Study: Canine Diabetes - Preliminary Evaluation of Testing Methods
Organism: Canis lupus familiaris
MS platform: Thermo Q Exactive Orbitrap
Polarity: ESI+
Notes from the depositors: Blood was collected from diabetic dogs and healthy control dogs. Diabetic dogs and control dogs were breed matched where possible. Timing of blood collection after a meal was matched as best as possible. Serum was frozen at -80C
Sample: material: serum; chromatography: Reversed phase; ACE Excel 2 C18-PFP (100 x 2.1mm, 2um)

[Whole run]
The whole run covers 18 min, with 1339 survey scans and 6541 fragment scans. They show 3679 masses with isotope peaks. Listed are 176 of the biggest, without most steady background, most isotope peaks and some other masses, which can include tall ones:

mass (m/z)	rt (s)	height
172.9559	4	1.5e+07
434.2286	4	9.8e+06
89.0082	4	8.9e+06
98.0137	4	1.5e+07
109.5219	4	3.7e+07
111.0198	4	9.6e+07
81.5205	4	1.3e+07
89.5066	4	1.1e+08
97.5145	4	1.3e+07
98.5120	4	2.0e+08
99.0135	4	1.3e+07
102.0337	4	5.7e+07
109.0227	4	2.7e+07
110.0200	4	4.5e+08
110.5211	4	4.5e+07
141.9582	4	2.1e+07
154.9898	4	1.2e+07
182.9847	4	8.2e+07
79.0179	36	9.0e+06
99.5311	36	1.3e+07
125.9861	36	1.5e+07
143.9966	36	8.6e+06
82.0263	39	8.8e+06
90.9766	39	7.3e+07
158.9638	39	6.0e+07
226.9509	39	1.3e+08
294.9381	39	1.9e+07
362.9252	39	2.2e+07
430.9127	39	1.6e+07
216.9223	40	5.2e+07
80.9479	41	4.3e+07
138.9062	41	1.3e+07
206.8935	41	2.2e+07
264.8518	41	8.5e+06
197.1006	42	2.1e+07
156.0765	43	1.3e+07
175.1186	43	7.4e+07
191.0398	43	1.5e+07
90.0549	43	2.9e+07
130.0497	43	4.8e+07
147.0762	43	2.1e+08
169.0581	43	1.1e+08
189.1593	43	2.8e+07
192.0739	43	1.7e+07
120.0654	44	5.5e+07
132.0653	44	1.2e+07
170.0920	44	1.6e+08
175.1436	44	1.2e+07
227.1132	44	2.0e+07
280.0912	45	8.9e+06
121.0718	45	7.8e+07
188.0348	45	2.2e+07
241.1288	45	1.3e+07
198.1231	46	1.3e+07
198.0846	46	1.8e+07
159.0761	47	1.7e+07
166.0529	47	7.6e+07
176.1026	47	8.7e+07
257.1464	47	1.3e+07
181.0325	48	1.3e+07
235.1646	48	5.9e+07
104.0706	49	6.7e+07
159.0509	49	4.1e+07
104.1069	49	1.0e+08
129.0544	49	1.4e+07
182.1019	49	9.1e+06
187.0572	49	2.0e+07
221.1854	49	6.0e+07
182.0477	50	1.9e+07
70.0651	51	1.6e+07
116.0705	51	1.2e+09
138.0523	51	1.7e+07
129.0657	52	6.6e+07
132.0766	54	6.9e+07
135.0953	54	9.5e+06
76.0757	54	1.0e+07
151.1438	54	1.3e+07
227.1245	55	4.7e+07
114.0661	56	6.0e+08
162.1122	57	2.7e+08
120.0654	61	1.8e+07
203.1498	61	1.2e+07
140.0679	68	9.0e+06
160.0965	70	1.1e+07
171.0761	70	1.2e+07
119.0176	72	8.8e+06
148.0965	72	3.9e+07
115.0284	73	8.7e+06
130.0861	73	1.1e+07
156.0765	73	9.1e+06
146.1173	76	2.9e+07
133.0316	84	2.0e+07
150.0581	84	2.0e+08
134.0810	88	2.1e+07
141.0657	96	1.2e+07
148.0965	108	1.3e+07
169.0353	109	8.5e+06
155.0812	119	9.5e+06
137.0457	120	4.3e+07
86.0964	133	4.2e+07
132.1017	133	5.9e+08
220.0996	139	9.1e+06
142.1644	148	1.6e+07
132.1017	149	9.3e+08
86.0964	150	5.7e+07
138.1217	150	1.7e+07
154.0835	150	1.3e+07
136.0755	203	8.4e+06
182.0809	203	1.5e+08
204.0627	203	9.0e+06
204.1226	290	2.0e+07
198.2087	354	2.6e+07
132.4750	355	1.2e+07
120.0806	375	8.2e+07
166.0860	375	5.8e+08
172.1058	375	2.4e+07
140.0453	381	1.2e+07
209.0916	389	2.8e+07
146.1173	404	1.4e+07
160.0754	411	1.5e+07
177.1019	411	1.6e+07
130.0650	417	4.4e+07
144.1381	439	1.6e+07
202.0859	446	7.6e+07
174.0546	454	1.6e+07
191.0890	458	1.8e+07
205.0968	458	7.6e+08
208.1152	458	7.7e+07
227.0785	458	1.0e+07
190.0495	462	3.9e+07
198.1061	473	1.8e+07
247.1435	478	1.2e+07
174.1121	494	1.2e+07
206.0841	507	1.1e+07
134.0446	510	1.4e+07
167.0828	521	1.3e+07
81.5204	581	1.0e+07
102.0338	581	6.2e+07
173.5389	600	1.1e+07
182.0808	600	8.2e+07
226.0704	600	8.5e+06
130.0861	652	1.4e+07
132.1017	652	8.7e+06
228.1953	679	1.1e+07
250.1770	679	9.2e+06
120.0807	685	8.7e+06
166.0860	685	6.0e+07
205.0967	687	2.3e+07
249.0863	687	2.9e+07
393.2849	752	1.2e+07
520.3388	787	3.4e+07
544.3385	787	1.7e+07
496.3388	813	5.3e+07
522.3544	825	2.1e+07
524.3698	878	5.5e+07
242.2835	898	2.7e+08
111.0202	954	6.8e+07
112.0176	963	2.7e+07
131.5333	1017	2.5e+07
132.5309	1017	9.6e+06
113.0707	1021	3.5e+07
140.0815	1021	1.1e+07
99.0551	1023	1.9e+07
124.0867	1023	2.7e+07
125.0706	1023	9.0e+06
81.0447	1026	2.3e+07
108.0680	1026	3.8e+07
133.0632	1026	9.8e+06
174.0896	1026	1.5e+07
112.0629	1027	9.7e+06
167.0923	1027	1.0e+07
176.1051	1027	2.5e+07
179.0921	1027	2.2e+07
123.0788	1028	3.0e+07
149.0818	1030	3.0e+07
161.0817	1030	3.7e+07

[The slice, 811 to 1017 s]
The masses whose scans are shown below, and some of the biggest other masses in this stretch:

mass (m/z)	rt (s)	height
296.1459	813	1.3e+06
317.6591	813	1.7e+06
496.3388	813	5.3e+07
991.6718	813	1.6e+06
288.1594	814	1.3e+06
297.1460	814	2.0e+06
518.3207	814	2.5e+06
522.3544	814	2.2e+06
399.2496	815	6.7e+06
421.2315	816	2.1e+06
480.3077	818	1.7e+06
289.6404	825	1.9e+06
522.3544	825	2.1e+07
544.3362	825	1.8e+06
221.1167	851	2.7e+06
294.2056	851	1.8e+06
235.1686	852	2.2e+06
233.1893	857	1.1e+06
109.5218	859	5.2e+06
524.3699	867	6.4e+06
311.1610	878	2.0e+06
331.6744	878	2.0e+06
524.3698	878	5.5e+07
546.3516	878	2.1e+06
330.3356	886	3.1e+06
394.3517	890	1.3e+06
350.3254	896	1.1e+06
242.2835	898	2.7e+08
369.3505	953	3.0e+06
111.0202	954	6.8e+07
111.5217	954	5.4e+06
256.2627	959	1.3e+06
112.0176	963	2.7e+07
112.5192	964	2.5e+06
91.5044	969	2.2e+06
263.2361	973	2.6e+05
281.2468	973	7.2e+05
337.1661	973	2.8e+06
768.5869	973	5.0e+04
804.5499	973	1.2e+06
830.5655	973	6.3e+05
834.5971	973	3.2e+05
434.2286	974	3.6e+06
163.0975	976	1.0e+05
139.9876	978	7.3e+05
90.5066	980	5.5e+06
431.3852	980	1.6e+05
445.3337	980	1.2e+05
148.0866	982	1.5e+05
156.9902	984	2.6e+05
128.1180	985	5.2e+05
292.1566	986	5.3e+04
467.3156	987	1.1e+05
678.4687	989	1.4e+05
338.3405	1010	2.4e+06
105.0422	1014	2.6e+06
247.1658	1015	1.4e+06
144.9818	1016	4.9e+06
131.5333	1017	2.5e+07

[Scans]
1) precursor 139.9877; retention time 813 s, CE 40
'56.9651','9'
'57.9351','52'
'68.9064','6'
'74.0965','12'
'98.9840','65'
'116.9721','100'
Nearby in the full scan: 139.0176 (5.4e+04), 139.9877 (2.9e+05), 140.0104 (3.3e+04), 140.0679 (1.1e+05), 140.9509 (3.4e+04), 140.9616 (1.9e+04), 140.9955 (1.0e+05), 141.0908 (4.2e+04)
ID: Reads as inorganic or metal-containing ion. (p = 0.80)

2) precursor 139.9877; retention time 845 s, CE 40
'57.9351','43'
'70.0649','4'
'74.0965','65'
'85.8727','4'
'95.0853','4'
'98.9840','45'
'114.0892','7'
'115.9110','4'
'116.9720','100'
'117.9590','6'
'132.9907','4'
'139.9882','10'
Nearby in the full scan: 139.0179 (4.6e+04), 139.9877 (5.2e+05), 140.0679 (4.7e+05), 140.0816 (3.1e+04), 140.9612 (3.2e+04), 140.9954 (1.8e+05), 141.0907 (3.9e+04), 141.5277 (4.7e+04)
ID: Reads as inorganic or metal-containing ion. A better scan would help confirm this. (p = 0.78) The spectrum may be mixed.

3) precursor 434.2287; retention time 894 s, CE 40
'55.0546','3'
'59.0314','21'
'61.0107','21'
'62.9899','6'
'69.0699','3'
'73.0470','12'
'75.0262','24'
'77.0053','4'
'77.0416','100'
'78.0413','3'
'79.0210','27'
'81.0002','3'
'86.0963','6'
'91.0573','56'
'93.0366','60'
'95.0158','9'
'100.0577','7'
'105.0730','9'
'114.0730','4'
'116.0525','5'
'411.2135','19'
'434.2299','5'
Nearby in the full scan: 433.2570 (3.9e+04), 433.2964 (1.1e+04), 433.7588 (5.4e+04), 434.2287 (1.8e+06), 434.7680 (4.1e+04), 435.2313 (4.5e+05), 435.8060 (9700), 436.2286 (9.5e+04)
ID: Candidate ion formulas, none certain: C23H36N3OS2+, score 0.13. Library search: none.

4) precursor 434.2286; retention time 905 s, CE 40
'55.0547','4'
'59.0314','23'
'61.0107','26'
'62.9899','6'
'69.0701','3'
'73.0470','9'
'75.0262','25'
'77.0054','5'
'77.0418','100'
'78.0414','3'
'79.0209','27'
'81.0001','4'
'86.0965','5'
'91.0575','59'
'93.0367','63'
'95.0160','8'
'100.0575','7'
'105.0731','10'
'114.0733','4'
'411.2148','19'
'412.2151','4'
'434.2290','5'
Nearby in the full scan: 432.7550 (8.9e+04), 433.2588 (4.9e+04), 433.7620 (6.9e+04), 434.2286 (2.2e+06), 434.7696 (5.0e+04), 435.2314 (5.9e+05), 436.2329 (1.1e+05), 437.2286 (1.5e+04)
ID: Candidate ion formulas, none certain: C23H36N3OS2+, score 0.12. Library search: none.

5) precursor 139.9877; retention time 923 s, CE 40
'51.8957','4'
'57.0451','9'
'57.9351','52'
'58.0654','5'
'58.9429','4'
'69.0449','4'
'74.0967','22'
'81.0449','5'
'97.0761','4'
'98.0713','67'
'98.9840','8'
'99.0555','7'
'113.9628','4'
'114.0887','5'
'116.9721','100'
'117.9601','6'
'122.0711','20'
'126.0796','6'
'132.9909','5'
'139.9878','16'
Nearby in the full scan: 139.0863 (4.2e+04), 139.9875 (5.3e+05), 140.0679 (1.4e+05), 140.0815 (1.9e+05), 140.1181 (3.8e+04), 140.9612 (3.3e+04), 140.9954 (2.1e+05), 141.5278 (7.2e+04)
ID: Reads as inorganic or metal-containing ion. A better scan would help confirm this. (p = 0.78)

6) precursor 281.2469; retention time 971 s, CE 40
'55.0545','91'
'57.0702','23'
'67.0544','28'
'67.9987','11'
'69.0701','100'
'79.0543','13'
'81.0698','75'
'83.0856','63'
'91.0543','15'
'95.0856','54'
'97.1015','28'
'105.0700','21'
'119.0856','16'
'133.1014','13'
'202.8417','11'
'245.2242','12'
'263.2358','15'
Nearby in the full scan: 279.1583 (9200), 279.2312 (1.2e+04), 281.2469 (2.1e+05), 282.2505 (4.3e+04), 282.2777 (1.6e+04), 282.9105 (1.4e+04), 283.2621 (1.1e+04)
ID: The ion is C18H33O2+. (p = 1.00).
Peak assignments:
- 263.2358 = C18H31O+
- 133.1014 = C10H13+
- 119.0856 = C9H11+
- 105.0700 = C8H9+
- 97.1015 = C7H13+
- 95.0856 = C7H11+
- 91.0543 = C7H7+
- 83.0856 = C6H11+
- 81.0698 = C6H9+
- 79.0543 = C6H7+
- 69.0701 = C5H9+
- 67.0544 = C5H7+
- 57.0702 = C4H9+
- 55.0545 = C4H7+

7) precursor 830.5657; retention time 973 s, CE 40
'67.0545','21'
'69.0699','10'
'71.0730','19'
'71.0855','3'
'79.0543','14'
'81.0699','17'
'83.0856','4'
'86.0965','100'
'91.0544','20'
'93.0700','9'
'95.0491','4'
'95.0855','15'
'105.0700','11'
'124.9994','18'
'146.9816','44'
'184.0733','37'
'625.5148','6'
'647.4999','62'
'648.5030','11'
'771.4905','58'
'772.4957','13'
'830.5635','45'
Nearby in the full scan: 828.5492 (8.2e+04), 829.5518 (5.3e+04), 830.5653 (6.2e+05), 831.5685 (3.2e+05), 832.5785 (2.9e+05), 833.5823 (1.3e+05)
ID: C46H82NNaO8P+; most likely C46H82NO8P as [M+Na]+. No structure assigned. (p = 0.90).
Peak assignments:
- 830.5635 = precursor
- 771.4905 = C43H73NaO8P+
- 146.9816 = C2H5NaO4P+
- 105.0700 = C8H9+
- 95.0855 = C7H11+
- 93.0700 = C7H9+
- 91.0544 = C7H7+
- 86.0965 = C5H12N+
- 83.0856 = C6H11+
- 81.0699 = C6H9+
- 79.0543 = C6H7+
- 69.0699 = C5H9+
- 67.0545 = C5H7+

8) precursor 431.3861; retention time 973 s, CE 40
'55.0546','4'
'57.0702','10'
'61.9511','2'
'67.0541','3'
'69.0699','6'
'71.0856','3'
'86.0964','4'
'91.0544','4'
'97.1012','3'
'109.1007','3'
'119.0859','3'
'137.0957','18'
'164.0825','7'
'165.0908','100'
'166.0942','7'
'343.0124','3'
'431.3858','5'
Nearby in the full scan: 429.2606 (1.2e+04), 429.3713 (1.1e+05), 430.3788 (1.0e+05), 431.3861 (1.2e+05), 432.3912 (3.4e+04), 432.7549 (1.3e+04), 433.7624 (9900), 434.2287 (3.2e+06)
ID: [M+H]+ of C29H50O2; a weak lead is alpha-Tocopherol, Cc1c(C)c2c(c(C)c1O)CCC(C)(CCCC(C)CCCC(C)CCCC(C)C)O2 or something close to it. (p = 0.62).
Peak assignments:
- 431.3858 = precursor
- 165.0908 = C10H13O2+
- 137.0957 = C9H13O+
- 69.0699 = C5H9+
- 57.0702 = C4H9+
- 55.0546 = C4H7+

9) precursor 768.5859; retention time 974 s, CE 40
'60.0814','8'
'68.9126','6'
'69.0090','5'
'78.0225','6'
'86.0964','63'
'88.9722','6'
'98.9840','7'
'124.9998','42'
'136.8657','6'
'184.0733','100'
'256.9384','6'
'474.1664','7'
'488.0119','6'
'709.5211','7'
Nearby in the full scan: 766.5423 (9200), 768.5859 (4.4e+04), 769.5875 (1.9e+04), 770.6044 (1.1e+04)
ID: The ion is C44H83NO7P+. (p = 0.96).
Peak assignments:
- 184.0733 = C5H15NO4P+
- 124.9998 = C2H6O4P+
- 98.9840 = H4O4P+
- 86.0964 = C5H12N+
- 60.0814 = C3H10N+

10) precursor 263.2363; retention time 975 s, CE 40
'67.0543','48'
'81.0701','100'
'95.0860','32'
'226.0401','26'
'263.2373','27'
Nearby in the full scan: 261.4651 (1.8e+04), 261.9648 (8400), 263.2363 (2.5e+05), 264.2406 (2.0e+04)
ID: Elutes with scan 6, whose fragments include this mass, so it may be a piece formed before the scan. Going by this scan only: The ion is C18H31O+. (p = 0.99).
Peak assignments:
- 263.2373 = precursor
- 95.0860 = C7H11+
- 81.0701 = C6H9+
- 67.0543 = C5H7+

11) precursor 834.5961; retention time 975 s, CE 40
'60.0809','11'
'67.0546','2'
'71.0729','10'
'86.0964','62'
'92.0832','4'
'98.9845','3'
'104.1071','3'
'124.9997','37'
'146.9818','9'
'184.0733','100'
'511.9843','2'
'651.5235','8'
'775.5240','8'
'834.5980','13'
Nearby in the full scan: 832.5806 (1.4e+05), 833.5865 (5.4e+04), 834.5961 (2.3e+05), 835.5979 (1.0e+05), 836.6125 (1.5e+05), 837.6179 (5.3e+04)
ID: [M+H]+ of PC 40:6, C48H84NO8P. (p = 0.99).
Peak assignments:
- 834.5980 = precursor
- 775.5240 = C45H76O8P+
- 184.0733 = C5H15NO4P+
- 124.9997 = C2H6O4P+
- 86.0964 = C5H12N+
- 60.0809 = C3H10N+

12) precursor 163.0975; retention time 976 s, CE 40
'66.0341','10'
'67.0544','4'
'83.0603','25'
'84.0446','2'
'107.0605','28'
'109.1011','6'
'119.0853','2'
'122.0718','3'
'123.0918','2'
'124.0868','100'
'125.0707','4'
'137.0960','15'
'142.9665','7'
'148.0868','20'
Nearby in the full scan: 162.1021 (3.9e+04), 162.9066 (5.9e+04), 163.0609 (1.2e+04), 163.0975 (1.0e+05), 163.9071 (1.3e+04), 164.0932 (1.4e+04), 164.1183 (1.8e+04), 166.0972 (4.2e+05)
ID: The ion is C8H11N4+. (p = 0.96).
Peak assignments:
- 124.0868 = C6H10N3+
- 107.0605 = C6H7N2+
- 83.0603 = C4H7N2+
- 66.0341 = C4H4N+

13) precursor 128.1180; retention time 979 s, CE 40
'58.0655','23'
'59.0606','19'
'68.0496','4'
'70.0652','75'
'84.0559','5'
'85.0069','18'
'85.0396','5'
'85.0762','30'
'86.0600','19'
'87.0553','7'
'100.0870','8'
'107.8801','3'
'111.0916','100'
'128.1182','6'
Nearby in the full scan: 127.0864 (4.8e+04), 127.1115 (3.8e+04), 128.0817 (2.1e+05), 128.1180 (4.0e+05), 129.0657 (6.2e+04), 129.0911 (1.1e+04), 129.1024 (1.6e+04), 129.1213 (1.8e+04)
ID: C6H14N3+; most likely C6H13N3 as [M+H]+. No structure assigned. (p = 0.89).
Candidates for C6H13N3 [M+H]+, with the chance of each:
- 2-(2-methyl-4,5-dihydroimidazol-1-yl)ethanamine, CC1=NCCN1CCN, p=0.23
- (2-methyl-1,4,5,6-tetrahydropyrimidin-6-yl)methanamine, CC1=NCCC(CN)N1, p=0.06
- 2,6-dimethyl-1,4,5,6-tetrahydropyrimidin-4-amine, CC1=NC(N)CC(C)N1, p=0.04
- not listed, p=0.67
Peak assignments:
- 128.1182 = precursor
- 111.0916 = C6H11N2+
- 100.0870 = C4H10N3+
- 85.0762 = C4H9N2+
- 84.0559 = C3H6N3+
- 70.0652 = C4H8N+
- 59.0606 = C2H7N2+
- 58.0655 = C3H8N+

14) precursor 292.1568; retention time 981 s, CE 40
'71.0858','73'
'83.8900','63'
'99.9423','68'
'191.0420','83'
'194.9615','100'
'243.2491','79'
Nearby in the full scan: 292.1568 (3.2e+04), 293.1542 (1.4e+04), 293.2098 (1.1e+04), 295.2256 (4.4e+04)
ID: Best ion formula, uncertain: C16H23ClN3+. Some main peaks are unassigned, so the spectrum may be mixed.

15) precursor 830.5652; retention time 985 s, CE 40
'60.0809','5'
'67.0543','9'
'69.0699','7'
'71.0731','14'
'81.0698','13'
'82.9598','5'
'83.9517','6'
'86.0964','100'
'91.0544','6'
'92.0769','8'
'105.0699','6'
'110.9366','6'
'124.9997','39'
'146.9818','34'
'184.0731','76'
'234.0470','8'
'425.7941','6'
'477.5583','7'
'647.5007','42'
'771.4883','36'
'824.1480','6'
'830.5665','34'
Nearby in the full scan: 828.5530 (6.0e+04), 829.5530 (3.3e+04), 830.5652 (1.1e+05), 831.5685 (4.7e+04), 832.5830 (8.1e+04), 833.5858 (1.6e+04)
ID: C46H82NNaO8P+; most likely C46H82NO8P as [M+Na]+. No structure assigned. (p = 0.88).
Peak assignments:
- 830.5665 = precursor
- 146.9818 = C2H5NaO4P+
- 105.0699 = C8H9+
- 91.0544 = C7H7+
- 86.0964 = C5H12N+
- 81.0698 = C6H9+
- 69.0699 = C5H9+
- 67.0543 = C5H7+
- 60.0809 = C3H10N+

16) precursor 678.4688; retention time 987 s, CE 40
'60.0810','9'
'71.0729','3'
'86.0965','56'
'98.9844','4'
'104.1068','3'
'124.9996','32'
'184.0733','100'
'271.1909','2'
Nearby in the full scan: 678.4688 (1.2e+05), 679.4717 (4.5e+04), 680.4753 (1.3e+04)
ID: The ion is C35H69NO9P+. (p = 0.98).
Peak assignments:
- 184.0733 = C5H15NO4P+
- 124.9996 = C2H6O4P+
- 98.9844 = H4O4P+
- 86.0965 = C5H12N+
- 60.0810 = C3H10N+

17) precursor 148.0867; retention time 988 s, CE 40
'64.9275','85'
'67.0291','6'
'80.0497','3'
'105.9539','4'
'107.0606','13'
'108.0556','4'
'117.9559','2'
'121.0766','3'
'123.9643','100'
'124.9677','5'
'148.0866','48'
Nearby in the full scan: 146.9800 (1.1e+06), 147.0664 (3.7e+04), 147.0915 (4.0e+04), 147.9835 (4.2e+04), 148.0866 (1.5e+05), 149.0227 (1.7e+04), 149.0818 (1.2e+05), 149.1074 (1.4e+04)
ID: Best ion formula, uncertain: C8H10N3+. Some main peaks are unassigned, so the spectrum may be mixed.

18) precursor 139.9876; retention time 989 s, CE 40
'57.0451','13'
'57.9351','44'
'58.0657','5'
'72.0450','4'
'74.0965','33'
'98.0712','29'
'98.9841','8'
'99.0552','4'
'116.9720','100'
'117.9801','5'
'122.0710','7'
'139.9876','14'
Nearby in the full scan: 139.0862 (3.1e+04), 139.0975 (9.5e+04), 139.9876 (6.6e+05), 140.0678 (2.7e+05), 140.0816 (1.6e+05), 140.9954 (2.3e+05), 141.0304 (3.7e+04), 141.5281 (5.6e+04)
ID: Reads as nickel adduct ion (NiC4H6N2+). (p = 0.60)

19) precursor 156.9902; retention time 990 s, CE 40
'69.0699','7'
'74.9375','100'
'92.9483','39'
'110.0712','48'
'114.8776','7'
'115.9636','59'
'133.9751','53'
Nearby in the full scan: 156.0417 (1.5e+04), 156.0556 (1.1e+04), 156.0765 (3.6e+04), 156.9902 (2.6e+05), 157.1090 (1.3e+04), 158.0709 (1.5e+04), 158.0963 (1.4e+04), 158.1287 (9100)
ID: Reads as inorganic or metal-containing ion. (p = 0.80)

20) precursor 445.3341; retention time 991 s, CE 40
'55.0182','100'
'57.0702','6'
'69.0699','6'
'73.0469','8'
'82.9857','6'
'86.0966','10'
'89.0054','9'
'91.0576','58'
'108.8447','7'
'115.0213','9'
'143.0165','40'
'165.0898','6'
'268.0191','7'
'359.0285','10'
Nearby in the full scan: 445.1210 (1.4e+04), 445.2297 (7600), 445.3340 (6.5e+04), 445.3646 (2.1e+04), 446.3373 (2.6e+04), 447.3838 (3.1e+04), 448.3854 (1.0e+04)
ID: [M+H]+ of C25H48O4S; a weak lead is methyl 3-(3-octadecoxy-3-oxopropyl)sulfanylpropanoate, CCCCCCCCCCCCCCCCCCOC(=O)CCSCCC(=O)OC or something close to it. (p = 0.66).
Peak assignments:
- 143.0165 = C6H7O2S+
- 115.0213 = C5H7OS+
- 91.0576 = C4H11S+
- 89.0054 = C3H5OS+
- 69.0699 = C5H9+
- 57.0702 = C4H9+
- 55.0182 = C3H3O+

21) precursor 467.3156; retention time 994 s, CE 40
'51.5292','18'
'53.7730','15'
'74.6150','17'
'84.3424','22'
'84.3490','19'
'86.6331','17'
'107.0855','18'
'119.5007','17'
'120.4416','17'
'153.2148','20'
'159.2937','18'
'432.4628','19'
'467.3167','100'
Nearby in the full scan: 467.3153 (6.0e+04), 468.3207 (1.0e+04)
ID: Best ion formula, uncertain: C25H48NaO4S+. This ion alone may not settle the call. Some main peaks are unassigned, so the spectrum may be mixed.

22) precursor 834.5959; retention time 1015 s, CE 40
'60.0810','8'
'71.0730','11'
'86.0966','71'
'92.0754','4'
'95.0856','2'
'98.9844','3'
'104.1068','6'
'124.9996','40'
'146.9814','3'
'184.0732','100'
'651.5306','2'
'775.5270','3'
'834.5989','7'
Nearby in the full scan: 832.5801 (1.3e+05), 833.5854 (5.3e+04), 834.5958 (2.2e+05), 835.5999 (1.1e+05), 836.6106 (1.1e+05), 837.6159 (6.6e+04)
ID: [M+H]+ of PC 40:6, C48H84NO8P. (p = 0.98).
Peak assignments:
- 834.5989 = precursor
- 184.0732 = C5H15NO4P+
- 124.9996 = C2H6O4P+
- 104.1068 = C5H14NO+
- 86.0966 = C5H12N+
- 60.0810 = C3H10N+

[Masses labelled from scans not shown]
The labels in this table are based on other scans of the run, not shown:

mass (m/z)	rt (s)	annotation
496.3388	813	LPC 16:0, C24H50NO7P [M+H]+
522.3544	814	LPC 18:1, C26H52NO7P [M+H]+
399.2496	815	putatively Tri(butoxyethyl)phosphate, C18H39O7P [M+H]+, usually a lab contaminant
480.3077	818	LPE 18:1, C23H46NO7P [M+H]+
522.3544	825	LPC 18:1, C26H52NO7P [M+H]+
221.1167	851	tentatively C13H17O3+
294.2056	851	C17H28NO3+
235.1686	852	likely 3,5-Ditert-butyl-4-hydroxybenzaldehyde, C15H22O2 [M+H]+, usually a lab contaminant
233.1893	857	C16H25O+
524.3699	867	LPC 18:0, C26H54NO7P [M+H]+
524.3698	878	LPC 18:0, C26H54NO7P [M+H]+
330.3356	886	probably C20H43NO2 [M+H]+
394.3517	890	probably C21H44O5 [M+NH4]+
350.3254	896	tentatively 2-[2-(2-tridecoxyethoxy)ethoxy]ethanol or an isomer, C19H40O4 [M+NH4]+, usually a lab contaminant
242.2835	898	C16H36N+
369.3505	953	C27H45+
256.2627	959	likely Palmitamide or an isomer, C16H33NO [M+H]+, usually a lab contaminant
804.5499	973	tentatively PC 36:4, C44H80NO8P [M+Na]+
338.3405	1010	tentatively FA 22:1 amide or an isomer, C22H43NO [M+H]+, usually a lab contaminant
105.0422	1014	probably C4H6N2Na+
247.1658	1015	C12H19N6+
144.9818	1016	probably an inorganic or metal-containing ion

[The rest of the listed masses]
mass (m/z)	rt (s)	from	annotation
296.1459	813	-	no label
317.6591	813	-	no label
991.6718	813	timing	probably [2M+H]+ of the molecule that gives 496.3388 (LPC 16:0)
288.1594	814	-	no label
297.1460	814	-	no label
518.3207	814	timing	probably [M+Na]+ of the molecule that gives 496.3388 (LPC 16:0)
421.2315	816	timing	probably [M+Na]+ of the molecule that gives 399.2496 (putatively Tri(butoxyethyl)phosphate), usually a lab contaminant
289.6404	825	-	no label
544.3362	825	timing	probably [M+Na]+ of the molecule that gives 522.3544 (LPC 18:1)
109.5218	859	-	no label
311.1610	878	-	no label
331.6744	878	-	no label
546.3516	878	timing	probably [M+Na]+ of the molecule that gives 524.3698 (LPC 18:0)
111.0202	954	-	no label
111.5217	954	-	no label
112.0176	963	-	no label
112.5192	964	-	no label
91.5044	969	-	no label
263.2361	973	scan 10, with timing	C18H31O+, probably an in-source fragment of the molecule that gives 281.2468 (C18H33O2+)
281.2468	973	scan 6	C18H33O2+
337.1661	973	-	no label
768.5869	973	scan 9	C44H83NO7P+
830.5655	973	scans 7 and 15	probably C46H82NO8P [M+Na]+
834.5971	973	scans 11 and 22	PC 40:6, C48H84NO8P [M+H]+
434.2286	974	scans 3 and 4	no label
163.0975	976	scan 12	C8H11N4+
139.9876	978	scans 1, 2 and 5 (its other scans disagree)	probably an inorganic or metal-containing ion
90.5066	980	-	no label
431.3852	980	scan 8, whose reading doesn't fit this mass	no label
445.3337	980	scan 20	tentatively methyl 3-(3-octadecoxy-3-oxopropyl)sulfanylpropanoate or an isomer, C25H48O4S [M+H]+, usually a lab contaminant
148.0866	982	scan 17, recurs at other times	tentatively C8H10N3+ (the spectrum may be mixed) (perhaps background, or a peak's tail)
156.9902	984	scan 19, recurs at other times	probably an inorganic or metal-containing ion (perhaps background, or a peak's tail)
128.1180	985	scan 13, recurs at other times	probably C6H13N3 [M+H]+ (perhaps background, or a peak's tail)
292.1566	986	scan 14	tentatively C16H23ClN3+ (the spectrum may be mixed)
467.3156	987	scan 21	tentatively C25H48NaO4S+ (the spectrum may be mixed)
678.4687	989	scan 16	C35H69NO9P+
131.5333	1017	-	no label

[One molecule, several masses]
- At 813 s, 3 masses probably come from one molecule, LPC 16:0 (C24H50NO7P): 496.3388 [M+H]+, 518.3207 [M+Na]+ and 991.6718 [2M+H]+.
- At 815 s, 2 masses probably come from one molecule, putatively Tri(butoxyethyl)phosphate (C18H39O7P), usually a lab contaminant: 399.2496 [M+H]+ and 421.2315 [M+Na]+.
- At 825 s, 2 masses probably come from one molecule, LPC 18:1 (C26H52NO7P): 522.3544 [M+H]+ and 544.3362 [M+Na]+.
- At 878 s, 2 masses probably come from one molecule, LPC 18:0 (C26H54NO7P): 524.3698 [M+H]+ and 546.3516 [M+Na]+.